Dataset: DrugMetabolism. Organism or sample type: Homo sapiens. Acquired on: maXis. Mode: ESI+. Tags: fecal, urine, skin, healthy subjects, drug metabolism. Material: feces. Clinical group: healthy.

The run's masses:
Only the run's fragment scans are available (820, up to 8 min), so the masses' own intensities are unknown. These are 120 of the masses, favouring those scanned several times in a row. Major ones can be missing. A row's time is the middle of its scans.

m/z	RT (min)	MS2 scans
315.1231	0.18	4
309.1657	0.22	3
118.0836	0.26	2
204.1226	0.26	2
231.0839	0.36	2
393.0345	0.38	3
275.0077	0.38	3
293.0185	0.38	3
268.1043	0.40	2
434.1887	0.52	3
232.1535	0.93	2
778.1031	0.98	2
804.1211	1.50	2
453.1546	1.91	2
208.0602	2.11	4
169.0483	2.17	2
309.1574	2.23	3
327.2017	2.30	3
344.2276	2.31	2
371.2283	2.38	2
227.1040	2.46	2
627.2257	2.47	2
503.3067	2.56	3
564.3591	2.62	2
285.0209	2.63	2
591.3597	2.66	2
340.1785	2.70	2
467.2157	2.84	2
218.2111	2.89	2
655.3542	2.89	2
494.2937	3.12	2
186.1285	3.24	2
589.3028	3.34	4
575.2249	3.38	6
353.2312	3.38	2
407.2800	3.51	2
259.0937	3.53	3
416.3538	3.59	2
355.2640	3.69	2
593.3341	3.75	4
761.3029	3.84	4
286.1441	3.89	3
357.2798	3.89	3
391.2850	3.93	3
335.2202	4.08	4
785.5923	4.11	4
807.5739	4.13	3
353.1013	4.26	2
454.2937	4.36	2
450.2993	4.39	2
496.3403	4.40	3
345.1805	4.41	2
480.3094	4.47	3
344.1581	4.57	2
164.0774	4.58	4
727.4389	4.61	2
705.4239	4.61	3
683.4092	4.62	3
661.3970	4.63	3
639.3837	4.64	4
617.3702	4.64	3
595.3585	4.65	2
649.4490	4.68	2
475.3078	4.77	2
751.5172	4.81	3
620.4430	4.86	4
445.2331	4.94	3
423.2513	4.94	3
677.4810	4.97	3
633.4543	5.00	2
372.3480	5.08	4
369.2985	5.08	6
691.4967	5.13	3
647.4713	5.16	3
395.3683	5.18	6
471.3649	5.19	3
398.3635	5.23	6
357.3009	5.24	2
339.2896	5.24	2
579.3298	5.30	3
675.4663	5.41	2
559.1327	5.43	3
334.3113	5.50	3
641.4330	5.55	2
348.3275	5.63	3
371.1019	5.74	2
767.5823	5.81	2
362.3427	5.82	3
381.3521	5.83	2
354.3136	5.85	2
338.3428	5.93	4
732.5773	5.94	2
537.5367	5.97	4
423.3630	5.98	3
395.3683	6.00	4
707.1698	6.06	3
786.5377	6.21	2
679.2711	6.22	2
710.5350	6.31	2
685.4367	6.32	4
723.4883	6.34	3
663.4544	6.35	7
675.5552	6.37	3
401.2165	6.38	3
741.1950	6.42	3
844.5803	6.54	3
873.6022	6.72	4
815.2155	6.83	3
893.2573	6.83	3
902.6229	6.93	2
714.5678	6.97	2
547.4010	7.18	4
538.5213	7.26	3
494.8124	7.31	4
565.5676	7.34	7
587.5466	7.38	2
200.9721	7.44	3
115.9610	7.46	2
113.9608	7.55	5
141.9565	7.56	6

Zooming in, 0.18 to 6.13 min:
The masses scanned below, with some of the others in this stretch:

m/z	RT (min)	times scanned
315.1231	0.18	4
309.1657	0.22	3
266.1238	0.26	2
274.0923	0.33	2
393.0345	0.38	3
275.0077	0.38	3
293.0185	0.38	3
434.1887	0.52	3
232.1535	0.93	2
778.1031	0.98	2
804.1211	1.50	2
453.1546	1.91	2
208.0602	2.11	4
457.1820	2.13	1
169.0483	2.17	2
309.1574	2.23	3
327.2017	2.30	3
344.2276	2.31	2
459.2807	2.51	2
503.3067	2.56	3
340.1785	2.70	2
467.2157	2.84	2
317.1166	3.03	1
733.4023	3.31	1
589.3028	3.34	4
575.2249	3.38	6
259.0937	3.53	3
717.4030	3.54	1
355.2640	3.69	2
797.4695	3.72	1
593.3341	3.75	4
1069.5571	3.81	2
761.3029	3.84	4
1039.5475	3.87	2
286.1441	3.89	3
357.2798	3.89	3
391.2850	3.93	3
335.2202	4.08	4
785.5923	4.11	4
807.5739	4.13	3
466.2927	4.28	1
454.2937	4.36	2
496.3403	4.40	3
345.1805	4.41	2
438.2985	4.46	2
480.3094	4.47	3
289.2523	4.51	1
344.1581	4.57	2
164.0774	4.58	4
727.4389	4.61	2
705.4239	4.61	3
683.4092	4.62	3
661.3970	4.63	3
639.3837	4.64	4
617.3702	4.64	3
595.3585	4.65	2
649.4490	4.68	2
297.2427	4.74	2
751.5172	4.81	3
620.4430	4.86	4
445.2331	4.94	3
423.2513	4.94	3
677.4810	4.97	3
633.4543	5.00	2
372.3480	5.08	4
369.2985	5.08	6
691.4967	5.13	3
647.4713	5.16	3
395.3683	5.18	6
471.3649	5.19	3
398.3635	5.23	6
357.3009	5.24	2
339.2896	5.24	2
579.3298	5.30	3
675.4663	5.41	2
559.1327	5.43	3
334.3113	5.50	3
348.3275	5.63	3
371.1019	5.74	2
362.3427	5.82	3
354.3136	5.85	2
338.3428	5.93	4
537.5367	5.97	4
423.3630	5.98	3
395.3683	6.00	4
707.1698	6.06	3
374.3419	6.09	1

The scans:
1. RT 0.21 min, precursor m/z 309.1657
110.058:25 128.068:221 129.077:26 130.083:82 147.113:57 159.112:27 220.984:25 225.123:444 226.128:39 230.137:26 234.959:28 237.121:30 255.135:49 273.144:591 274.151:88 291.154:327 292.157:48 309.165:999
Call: C12H24N2O7, [M+H]+: fructosyl-lysine or an isomer (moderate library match). NC(CCCCNCC(=O)C(O)C(O)C(O)CO)C(=O)O. (Carboxylic acids and derivatives).
Fragment ions:
110.058 C6H8NO+
128.068 C6H10NO2+
147.113 C6H15N2O2+
159.112 C7H15N2O2+
225.123 C11H17N2O3+
237.121 C12H17N2O3+
255.135 C12H19N2O4+
273.144 C12H21N2O5+
291.154 C12H23N2O6+
309.165 precursor

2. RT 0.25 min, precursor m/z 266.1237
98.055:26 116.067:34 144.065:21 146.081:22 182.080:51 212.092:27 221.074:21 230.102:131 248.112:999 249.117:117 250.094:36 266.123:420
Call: Likely formula C10H19NO7 ([M+H]+, ion C10H20NO7+). Likely class: Carboxylic acids and derivatives.
Candidates for C10H19NO7 [M+H]+, with the chance of each:
1-[(3-carboxypropyl)amino]-1-deoxy-fructofuranose, O=C(O)CCCNCC1(O)OC(CO)C(O)C1O (0.30)
O=C(O)CCCNCC1(O)OCC(O)C(O)C1O (0.09)
O=C(O)CCCNC1C(O)OC(CO)C(O)C1O (0.06)
O=C(O)CCCNCC(=O)C(O)C(O)C(O)CO (0.04)
O=C(O)CCCNCC1OC(O)(CO)C(O)C1O (0.03)
none of these (0.48)
Fragment ions:
182.080 C9H12NO3+
230.102 C10H16NO5+
248.112 C10H18NO6+
266.123 precursor

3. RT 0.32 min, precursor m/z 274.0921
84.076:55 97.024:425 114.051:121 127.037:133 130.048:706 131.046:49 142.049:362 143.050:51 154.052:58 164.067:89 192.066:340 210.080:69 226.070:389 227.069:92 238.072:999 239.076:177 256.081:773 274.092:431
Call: The ion is C11H16NO7+.
Candidates for C11H17NO8 [M+H-H2O]+, with the chance of each:
N-Fructosyl pyroglutamate, O=C(O)C1CCC(=O)N1CC1(O)OC(CO)C(O)C1O (0.12)
O=C(O)C1CCC(=O)N1CC1(O)OCC(O)C(O)C1O (0.07)
O=C(CN1C(=O)CCC1C(=O)O)C(O)C(O)C(O)CO (0.04)
none of these (0.77)
Fragment ions:
127.037 C6H7O3+
130.048 C5H8NO3+
142.049 C6H8NO3+
192.066 C10H10NO3+
226.070 C10H12NO5+
238.072 C11H12NO5+
256.081 C11H14NO6+
274.092 precursor

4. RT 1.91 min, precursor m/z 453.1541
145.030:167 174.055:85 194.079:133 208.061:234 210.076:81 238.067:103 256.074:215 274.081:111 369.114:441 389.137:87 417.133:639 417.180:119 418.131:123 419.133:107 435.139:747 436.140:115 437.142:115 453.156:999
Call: Losses from the precursor: H2O to 435.139, 2 H2O to 417.133, CH2O2 + H2O to 389.137. Formula: undetermined. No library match.

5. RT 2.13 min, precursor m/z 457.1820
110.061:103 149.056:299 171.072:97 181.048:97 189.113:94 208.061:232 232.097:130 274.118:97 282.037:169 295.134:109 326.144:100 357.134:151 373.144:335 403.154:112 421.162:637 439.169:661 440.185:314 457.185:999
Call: Formula only (level 4): C19H21FN10O3, [M+H]+.
Fragment ions:
110.061 C3H9FNO2+
373.144 C14H17N10O3+
403.154 C19H16FN10+
421.162 C19H18FN10O+
439.169 C19H20FN10O2+
457.185 precursor

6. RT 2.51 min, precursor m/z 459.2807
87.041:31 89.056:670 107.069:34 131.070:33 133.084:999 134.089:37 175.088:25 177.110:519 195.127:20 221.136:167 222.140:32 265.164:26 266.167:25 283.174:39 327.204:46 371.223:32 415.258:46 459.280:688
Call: The ion is C20H43O11+. Likely class: Organooxygen compounds.
Fragment ions:
133.084 C6H13O3+
177.110 C8H17O4+
221.136 C10H21O5+
459.280 precursor

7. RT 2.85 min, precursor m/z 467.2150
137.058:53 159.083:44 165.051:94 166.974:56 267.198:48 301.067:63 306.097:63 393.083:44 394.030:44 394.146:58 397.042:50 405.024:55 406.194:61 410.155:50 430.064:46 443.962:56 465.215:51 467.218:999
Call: Likely formula C24H32N2O6 ([M+Na]+, ion C24H32N2NaO6+). Likely class: Phenols. This ion alone may not settle the call.
Fragment ions:
306.097 C15H16NO6+
406.194 C23H29NNaO4+
410.155 C21H25NNaO6+

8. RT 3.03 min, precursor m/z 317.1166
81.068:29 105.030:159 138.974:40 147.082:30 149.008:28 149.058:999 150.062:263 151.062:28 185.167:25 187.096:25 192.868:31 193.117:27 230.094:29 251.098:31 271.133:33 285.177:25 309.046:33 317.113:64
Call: Formula candidates: C13H21N2O5S+, score 0.09. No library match.

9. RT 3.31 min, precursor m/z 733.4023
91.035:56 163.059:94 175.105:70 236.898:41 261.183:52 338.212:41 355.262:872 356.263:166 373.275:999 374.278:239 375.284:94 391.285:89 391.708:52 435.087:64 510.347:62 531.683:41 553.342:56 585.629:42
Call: Likely formula C36H60O15 ([M+H]+, ion C36H61O15+). Likely class: Steroids and steroid derivatives.
Candidates for C36H60O15 [M+H]+, with the chance of each:
CC(CCC(=O)O)C1CCC2C3C(O)CC4CC(OC5OC(CO)C(OC6OC(CO)C(O)C(O)C6O)C(O)C5O)CCC4(C)C3CC(O)C12C (in silico) (0.16)
CC(CCC(=O)O)C1CCC2C3C(OC4OC(CO)C(O)C(O)C4O)CC4CC(O)CCC4(C)C3CC(OC3OC(CO)C(O)C(O)C3O)C12C (0.07)
CC(CCC(=O)O)C1CCC2C3C(O)CC4CC(OC5OC(CO)C(O)C(OC6OC(CO)C(O)C(O)C6O)C5O)CCC4(C)C3CC(O)C12C (in silico) (0.05)
none of these (0.72)
Fragment ions:
163.059 C6H11O5+
261.183 C17H25O2+
355.262 C24H35O2+
373.275 C24H37O3+
391.285 C24H39O4+

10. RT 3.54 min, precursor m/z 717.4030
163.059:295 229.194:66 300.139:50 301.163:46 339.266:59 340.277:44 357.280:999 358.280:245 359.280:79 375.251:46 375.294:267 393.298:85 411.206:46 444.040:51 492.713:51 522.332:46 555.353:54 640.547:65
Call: Best ion formula, uncertain: C36H61O14+.
Fragment ions:
163.059 C6H11O5+
229.194 C17H25+
301.163 C15H25O6+
339.266 C24H35O+
357.280 C24H37O2+
359.280 C20H39O5+
375.251 C23H35O4+
393.298 C24H41O4+
555.353 C30H51O9+

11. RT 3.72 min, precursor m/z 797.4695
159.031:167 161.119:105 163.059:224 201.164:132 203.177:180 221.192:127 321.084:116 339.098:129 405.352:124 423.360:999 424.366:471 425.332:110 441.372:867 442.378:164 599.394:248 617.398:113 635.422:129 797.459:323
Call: Likely formula C42H68O14 ([M+H]+, ion C42H69O14+).
Candidates for C42H68O14 [M+H]+, with the chance of each:
Soyasaponin III, CC1(C)CC(O)C2(C)CCC3(C)C(=CCC4C5(C)CCC(OC6OC(C(=O)O)C(O)C(O)C6OC6OC(CO)C(O)C(O)C6O)C(C)(CO)C5CCC43C)C2C1 (0.45)
CC1(C)CC2C3=CCC4C5(C)CCC(OC6OC(C(=O)O)C(O)C(O)C6OC6OC(CO)C(O)C(O)C6O)C(C)(CO)C5CCC4(C)C3(C)CCC2(C)CC1O (0.13)
CC1(C)CCC2(CO)C(O)CC3(C)C(=CCC4C5(C)CCC(OC6OC(C(=O)O)C(O)C(OC7OC(CO)C(O)C(O)C7O)C6O)C(C)(C)C5CCC43C)C2C1 (0.03)
none of these (0.39)
Fragment ions:
163.059 C6H11O5+
201.164 C15H21+
203.177 C15H23+
339.098 C23H15O3+
423.360 C30H47O+
441.372 C30H49O2+
617.398 C36H57O8+
635.422 C40H59O6+
797.459 precursor

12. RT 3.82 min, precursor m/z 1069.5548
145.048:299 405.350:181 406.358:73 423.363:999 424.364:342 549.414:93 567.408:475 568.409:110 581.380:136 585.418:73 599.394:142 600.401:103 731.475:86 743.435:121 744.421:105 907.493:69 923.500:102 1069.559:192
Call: Tentatively Soyasaponin bg, CC1=C(O)C(=O)CC(OC2CC(C)(C)CC3C4=CCC5C6(C)CCC(OC7OC(C(=O)O)C(O)C(O)C7OC7OC(CO)C(O)C(O)C7OC7OC(C)C(O)C(O)C7O)C(C)(CO)C6CCC5(C)C4(C)CCC23C)O1 or a related isomer (C54H84O21, [M+H]+).
Fragment ions:
145.048 C6H9O4+
405.350 C30H45+
423.363 C30H47O+
923.500 C48H75O17+
1069.559 precursor

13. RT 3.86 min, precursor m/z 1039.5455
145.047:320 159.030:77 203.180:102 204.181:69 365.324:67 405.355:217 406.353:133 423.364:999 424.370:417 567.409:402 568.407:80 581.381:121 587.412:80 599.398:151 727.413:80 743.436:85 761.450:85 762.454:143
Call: Likely 3-Rha(1-2)Ara(1-2)GluA-22-DDMP Soyasaponenol B (NMR), CC1=C(O)C(=O)CC(OC2CC(C)(C)CC3C4=CCC5C6(C)CCC(OC7OC(C(=O)O)C(O)C(O)C7OC7OCC(O)C(O)C7OC7OC(C)C(O)C(O)C7O)C(C)(CO)C6CCC5(C)C4(C)CCC23C)O1 or a close isomer (C53H82O20, [M+H]+).
Fragment ions:
203.180 C15H23+
405.355 C23H49O5+
423.364 C30H47O+
727.413 C34H63O16+

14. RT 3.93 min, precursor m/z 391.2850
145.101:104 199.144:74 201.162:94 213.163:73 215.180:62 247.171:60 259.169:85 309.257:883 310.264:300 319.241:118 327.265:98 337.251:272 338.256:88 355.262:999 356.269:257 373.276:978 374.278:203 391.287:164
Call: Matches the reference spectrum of 12-Ketolithocholic acid. Formula C24H38O4, ion [M+H]+, structure CC(CCC(=O)O)C1CCC2C3CCC4CC(O)CCC4(C)C3CC(=O)C12C. Belongs to Lipids and lipid-like molecules > Steroids and steroid derivatives.
Fragment ions:
145.101 C11H13+
201.162 C15H21+
213.163 C16H21+
215.180 C16H23+
259.169 C17H23O2+
309.257 C23H33+
319.241 C24H31+
327.265 C23H35O+
337.251 C24H33O+
355.262 C24H35O2+

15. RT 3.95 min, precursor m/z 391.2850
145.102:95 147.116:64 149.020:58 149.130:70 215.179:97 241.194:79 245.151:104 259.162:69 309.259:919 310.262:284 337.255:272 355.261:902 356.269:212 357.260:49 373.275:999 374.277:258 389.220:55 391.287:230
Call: Formula C24H38O4, ion [M+H]+. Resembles 12-Ketolithocholic acid (CC(CCC(=O)O)C1CCC2C3CCC4CC(O)CCC4(C)C3CC(=O)C12C) but not peak for peak; possibly an isomer. Compound class: Steroids and steroid derivatives.
Fragment ions:
145.102 C11H13+
215.179 C16H23+
245.151 C16H21O2+
309.259 C23H33+
355.261 C24H35O2+
373.275 C24H37O3+
391.287 precursor

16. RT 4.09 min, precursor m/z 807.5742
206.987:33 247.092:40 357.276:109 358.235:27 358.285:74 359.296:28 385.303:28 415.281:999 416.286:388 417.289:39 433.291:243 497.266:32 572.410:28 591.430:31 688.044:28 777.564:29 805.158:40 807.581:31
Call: The ion is C48H80NaO8+. Likely class: Steroids and steroid derivatives.

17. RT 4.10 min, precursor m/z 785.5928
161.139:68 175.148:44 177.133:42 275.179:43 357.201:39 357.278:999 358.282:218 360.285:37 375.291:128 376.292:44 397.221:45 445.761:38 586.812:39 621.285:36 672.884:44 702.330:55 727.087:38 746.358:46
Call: The ion is C48H81O8+.
Fragment ions:
175.148 C13H19+
275.179 C21H23+
357.278 C24H37O2+
375.291 C24H39O3+
397.221 C21H33O7+

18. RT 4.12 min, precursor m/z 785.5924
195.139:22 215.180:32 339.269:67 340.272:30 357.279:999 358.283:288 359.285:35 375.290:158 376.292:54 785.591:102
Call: The ion is C48H81O8+. Likely class: Steroids and steroid derivatives.
Fragment ions:
339.269 C24H35O+
357.279 C24H37O2+
375.290 C24H39O3+
785.591 precursor

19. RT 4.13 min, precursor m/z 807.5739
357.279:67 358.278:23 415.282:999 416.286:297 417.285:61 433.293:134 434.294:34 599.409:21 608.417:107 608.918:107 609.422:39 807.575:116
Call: The ion is C48H80NaO8+. Likely class: Steroids and steroid derivatives.
Fragment ions:
357.279 C24H37O2+
807.575 precursor

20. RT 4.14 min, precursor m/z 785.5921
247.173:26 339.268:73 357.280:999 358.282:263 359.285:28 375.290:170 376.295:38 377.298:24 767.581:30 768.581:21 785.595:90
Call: The ion is C48H81O8+. Likely class: Steroids and steroid derivatives.
Fragment ions:
339.268 C24H35O+
357.280 C24H37O2+
375.290 C24H39O3+
785.595 precursor

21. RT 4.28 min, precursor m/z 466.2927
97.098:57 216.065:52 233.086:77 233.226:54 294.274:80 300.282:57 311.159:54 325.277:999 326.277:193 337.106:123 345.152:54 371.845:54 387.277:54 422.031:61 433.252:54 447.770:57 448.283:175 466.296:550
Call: The ion is C22H45NO7P+. Some main peaks are unassigned, so the spectrum may be mixed.

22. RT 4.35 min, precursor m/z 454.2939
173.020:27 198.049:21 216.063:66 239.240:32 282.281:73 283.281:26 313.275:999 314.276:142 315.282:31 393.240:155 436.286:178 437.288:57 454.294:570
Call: Fragments are those of a lysophosphatidylethanolamine. Mass fits LPE 16:0, C21H44NO7P, as [M+H]+.
Fragment ions:
282.281 C18H36NO+
313.275 C19H37O3+
393.240 C19H38O6P+
454.294 precursor

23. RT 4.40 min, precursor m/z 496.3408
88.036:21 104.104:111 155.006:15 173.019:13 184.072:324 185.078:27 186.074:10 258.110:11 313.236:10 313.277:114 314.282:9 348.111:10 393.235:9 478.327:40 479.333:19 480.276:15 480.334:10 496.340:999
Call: The ion is C24H51NO7P+. Likely class: Glycerophospholipids.
Fragment ions:
173.019 C3H10O6P+
184.072 C5H15NO4P+
478.327 C24H49NO6P+
496.340 precursor

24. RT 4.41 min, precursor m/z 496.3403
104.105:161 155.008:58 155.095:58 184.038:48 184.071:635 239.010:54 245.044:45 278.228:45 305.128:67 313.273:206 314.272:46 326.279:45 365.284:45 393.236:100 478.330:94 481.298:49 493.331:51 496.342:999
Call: The ion is C24H51NO7P+. Likely class: Glycerophospholipids.
Fragment ions:
184.071 C5H15NO4P+
313.273 C19H37O3+
393.236 C19H38O6P+
478.330 C24H49NO6P+
496.342 precursor

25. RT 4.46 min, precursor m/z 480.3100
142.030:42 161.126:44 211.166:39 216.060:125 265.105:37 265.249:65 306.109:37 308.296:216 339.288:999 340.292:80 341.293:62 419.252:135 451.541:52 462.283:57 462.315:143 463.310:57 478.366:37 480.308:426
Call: LPE 18:1, C23H46NO7P, [M+H]+; lysophosphatidylethanolamine by its class-specific fragments. The chain is known only by its carbons and double bonds.
Fragment ions:
216.060 C5H15NO6P+
265.249 C18H33O+
308.296 C20H38NO+
339.288 C21H39O3+
419.252 C21H40O6P+
480.308 precursor

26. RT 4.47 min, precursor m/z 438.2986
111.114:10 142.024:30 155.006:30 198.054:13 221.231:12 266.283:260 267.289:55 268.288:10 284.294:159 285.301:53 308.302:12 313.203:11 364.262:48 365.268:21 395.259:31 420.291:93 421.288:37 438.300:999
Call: Likely formula C21H44NO6P ([M+H]+, ion C21H45NO6P+). Likely class: Glycerophospholipids.
Fragment ions:
266.283 C18H36N+
284.294 C18H38NO+
364.262 C18H39NO4P+
438.300 precursor

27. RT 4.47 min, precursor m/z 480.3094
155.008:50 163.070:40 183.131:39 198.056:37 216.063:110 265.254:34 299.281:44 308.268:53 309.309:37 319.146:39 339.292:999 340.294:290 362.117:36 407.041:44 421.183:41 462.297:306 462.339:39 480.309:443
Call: LPE 18:1, C23H46NO7P, [M+H]+; lysophosphatidylethanolamine by its class-specific fragments.
Fragment ions:
462.297 C23H45NO6P+
480.309 precursor

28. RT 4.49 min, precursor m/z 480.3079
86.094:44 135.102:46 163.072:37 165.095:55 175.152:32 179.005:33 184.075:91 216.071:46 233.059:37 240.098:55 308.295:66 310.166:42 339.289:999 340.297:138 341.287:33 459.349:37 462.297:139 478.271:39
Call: The ion is C23H47NO7P+. Likely class: Glycerophospholipids.
Fragment ions:
135.102 C6H15O3+
184.075 C12H10NO+
240.098 C8H19NO5P+
308.295 C20H38NO+
339.289 C21H39O3+
462.297 C23H45NO6P+

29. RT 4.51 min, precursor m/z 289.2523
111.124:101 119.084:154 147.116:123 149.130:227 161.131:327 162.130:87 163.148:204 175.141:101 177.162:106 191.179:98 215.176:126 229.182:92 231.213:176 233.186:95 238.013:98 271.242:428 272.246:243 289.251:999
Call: The ion is C20H33O+.
Fragment ions:
119.084 C9H11+
147.116 C11H15+
149.130 C11H17+
161.131 C12H17+
163.148 C12H19+
177.162 C13H21+
191.179 C14H23+
271.242 C20H31+
289.251 precursor

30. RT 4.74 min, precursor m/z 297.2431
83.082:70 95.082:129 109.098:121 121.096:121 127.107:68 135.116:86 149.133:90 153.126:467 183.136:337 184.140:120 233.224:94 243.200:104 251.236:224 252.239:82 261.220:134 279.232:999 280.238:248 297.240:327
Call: Likely formula C18H32O3 ([M+H]+, ion C18H33O3+).
Fragment ions:
135.116 C10H15+
149.133 C11H17+
153.126 C10H17O+
183.136 C11H19O2+
233.224 C17H29+
251.236 C17H31O+
261.220 C18H29O+
279.232 C18H31O2+
297.240 precursor

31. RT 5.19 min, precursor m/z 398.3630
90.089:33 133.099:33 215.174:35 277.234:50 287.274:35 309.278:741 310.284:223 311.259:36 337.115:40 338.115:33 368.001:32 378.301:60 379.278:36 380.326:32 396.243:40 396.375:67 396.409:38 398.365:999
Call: The ion is C24H48NO3+. Likely class: Fatty Acyls.
Candidates for C24H48NO3 [M]+, with the chance of each:
CCCCCCCCC=CCCCCCCCC(=O)OCC[N+](C)(C)CCO (0.17)
none of these (0.83)
Fragment ions:
287.274 C21H35+
309.278 C20H37O2+
311.259 C19H35O3+
398.365 precursor

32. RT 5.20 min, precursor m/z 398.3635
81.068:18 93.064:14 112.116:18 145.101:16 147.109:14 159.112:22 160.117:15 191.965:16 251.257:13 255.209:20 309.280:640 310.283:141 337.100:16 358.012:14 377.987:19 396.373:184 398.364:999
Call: The ion is C24H48NO3+. Likely class: Fatty Acyls.
Candidates for C24H48NO3 [M]+, with the chance of each:
CCCCCCCCC=CCCCCCCCC(=O)OCC[N+](C)(C)CCO (0.17)
none of these (0.83)
Fragment ions:
309.280 C20H37O2+
398.364 precursor

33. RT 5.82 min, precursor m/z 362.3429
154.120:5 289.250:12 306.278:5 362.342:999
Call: The ion is C24H44NO+.
Fragment ions:
154.120 C9H16NO+
289.250 C20H33O+
306.278 C20H36NO+
362.342 precursor

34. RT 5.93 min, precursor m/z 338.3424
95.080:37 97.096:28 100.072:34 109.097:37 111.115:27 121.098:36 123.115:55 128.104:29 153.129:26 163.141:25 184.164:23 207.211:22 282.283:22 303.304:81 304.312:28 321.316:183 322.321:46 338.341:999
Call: The ion is C22H44NO+. Likely class: Fatty Acyls.
Fragment ions:
111.115 C8H15+
123.115 C9H15+
207.211 C15H27+
303.304 C22H39+
321.316 C22H41O+
338.341 precursor

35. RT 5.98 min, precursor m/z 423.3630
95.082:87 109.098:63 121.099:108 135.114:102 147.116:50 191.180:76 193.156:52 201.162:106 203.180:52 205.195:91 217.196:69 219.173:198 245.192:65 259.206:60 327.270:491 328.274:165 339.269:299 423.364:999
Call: Best ion formula, uncertain: C30H47O+.
Fragment ions:
121.099 C9H13+
147.116 C11H15+
191.180 C14H23+
193.156 C13H21O+
201.162 C15H21+
203.180 C15H23+
205.195 C15H25+
217.196 C16H25+
219.173 C15H23O+
259.206 C18H27O+
327.270 C23H35O+
339.269 C24H35O+
423.364 precursor

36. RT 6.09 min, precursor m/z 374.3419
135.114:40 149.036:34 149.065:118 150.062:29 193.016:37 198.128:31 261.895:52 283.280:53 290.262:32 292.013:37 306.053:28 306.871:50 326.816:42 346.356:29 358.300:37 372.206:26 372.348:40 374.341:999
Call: Best ion formula, uncertain: C23H45NNaO+. This ion alone may not settle the call.

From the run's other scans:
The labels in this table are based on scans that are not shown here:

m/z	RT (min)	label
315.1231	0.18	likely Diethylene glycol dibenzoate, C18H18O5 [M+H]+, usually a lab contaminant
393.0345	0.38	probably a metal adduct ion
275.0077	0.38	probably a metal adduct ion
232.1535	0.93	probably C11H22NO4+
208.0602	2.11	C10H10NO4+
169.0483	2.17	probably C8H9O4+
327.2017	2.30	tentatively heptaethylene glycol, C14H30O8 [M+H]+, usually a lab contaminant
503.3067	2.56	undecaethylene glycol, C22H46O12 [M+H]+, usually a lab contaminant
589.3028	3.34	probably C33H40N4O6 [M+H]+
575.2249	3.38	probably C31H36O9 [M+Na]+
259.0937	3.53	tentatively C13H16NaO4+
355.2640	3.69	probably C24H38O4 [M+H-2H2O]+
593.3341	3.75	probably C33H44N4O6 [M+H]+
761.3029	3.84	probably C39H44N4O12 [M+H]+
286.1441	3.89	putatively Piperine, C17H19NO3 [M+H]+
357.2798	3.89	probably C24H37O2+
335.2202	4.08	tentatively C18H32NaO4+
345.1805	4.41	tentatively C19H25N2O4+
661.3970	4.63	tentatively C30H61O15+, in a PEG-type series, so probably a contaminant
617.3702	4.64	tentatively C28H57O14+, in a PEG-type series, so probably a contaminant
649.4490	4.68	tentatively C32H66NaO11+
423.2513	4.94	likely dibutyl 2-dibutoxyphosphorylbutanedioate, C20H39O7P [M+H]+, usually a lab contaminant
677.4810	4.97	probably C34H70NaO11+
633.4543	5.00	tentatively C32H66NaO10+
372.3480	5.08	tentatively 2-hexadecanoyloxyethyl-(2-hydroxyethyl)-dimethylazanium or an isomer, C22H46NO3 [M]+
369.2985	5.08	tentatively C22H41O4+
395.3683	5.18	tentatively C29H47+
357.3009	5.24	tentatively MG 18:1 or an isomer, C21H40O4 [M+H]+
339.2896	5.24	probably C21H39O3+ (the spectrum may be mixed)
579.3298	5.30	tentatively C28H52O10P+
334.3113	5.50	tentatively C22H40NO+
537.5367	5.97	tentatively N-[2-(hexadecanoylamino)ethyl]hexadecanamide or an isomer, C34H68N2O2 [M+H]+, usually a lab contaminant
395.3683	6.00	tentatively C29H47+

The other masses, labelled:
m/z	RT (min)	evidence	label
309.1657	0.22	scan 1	tentatively fructosyl-lysine or an isomer, C12H24N2O7 [M+H]+
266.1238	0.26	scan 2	probably C10H19NO7 [M+H]+
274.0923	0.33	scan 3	C11H16NO7+
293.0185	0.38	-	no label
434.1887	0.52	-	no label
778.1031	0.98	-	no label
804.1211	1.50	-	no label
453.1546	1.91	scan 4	no label
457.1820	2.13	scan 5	probably C19H21FN10O3 [M+H]+
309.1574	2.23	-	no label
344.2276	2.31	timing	probably [M+NH4]+ of the molecule that gives 327.2017 (tentatively heptaethylene glycol), usually a lab contaminant
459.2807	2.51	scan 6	C20H43O11+, in a PEG-type series, so probably a contaminant
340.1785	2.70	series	likely a PEG-type polymer or detergent, in a series with steps of C2H4O
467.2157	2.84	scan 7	probably C24H32N2O6 [M+Na]+
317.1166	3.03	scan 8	no label
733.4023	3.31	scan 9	probably C36H60O15 [M+H]+
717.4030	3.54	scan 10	tentatively C36H61O14+
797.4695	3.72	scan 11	probably C42H68O14 [M+H]+
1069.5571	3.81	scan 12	tentatively Soyasaponin bg or an isomer, C54H84O21 [M+H]+
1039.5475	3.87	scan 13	likely 3-Rha(1-2)Ara(1-2)GluA-22-DDMP Soyasaponenol B (NMR) or an isomer, C53H82O20 [M+H]+
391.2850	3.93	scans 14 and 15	putatively 12-Ketolithocholic acid, C24H38O4 [M+H]+
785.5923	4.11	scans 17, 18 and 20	C48H81O8+
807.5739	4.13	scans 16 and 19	C48H80NaO8+
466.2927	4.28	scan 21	probably C22H45NO7P+ (the spectrum may be mixed)
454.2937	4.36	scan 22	LPE 16:0, C21H44NO7P [M+H]+
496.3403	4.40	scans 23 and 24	C24H51NO7P+
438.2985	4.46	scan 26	probably C21H44NO6P [M+H]+
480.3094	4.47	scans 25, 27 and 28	LPE 18:1, C23H46NO7P [M+H]+
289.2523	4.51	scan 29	C20H33O+
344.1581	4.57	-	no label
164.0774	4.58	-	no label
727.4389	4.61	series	likely a PEG-type polymer or detergent, in a series with steps of C2H4O
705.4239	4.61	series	likely a PEG-type polymer or detergent, in a series with steps of C2H4O
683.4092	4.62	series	likely a PEG-type polymer or detergent, in a series with steps of C2H4O
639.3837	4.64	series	likely a PEG-type polymer or detergent, in a series with steps of C2H4O
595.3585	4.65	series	likely a PEG-type polymer or detergent, in a series with steps of C2H4O
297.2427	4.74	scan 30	probably C18H32O3 [M+H]+
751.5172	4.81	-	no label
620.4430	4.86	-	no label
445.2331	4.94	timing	probably [M+Na]+ of the molecule that gives 423.2513 (likely dibutyl 2-dibutoxyphosphorylbutanedioate), usually a lab contaminant
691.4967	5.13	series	likely a PEG-type polymer or detergent, in a series with steps of C2H4O
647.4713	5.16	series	likely a PEG-type polymer or detergent, in a series with steps of C2H4O
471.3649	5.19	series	likely a PEG-type polymer or detergent, in a series with steps of C2H4O
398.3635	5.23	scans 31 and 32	C24H48NO3+
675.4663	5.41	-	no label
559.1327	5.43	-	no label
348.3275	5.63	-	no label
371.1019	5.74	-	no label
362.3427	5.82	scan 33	C24H44NO+
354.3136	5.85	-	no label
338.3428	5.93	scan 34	C22H44NO+
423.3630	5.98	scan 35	tentatively C30H47O+
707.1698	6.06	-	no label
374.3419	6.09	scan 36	tentatively C23H45NNaO+

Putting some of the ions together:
- At 2.30 min, 2 masses probably come from one molecule, tentatively heptaethylene glycol (C14H30O8), usually a lab contaminant: 327.2017 [M+H]+ and 344.2276 [M+NH4]+.
- At 4.94 min, 2 masses probably come from one molecule, likely dibutyl 2-dibutoxyphosphorylbutanedioate (C20H39O7P), usually a lab contaminant: 423.2513 [M+H]+ and 445.2331 [M+Na]+.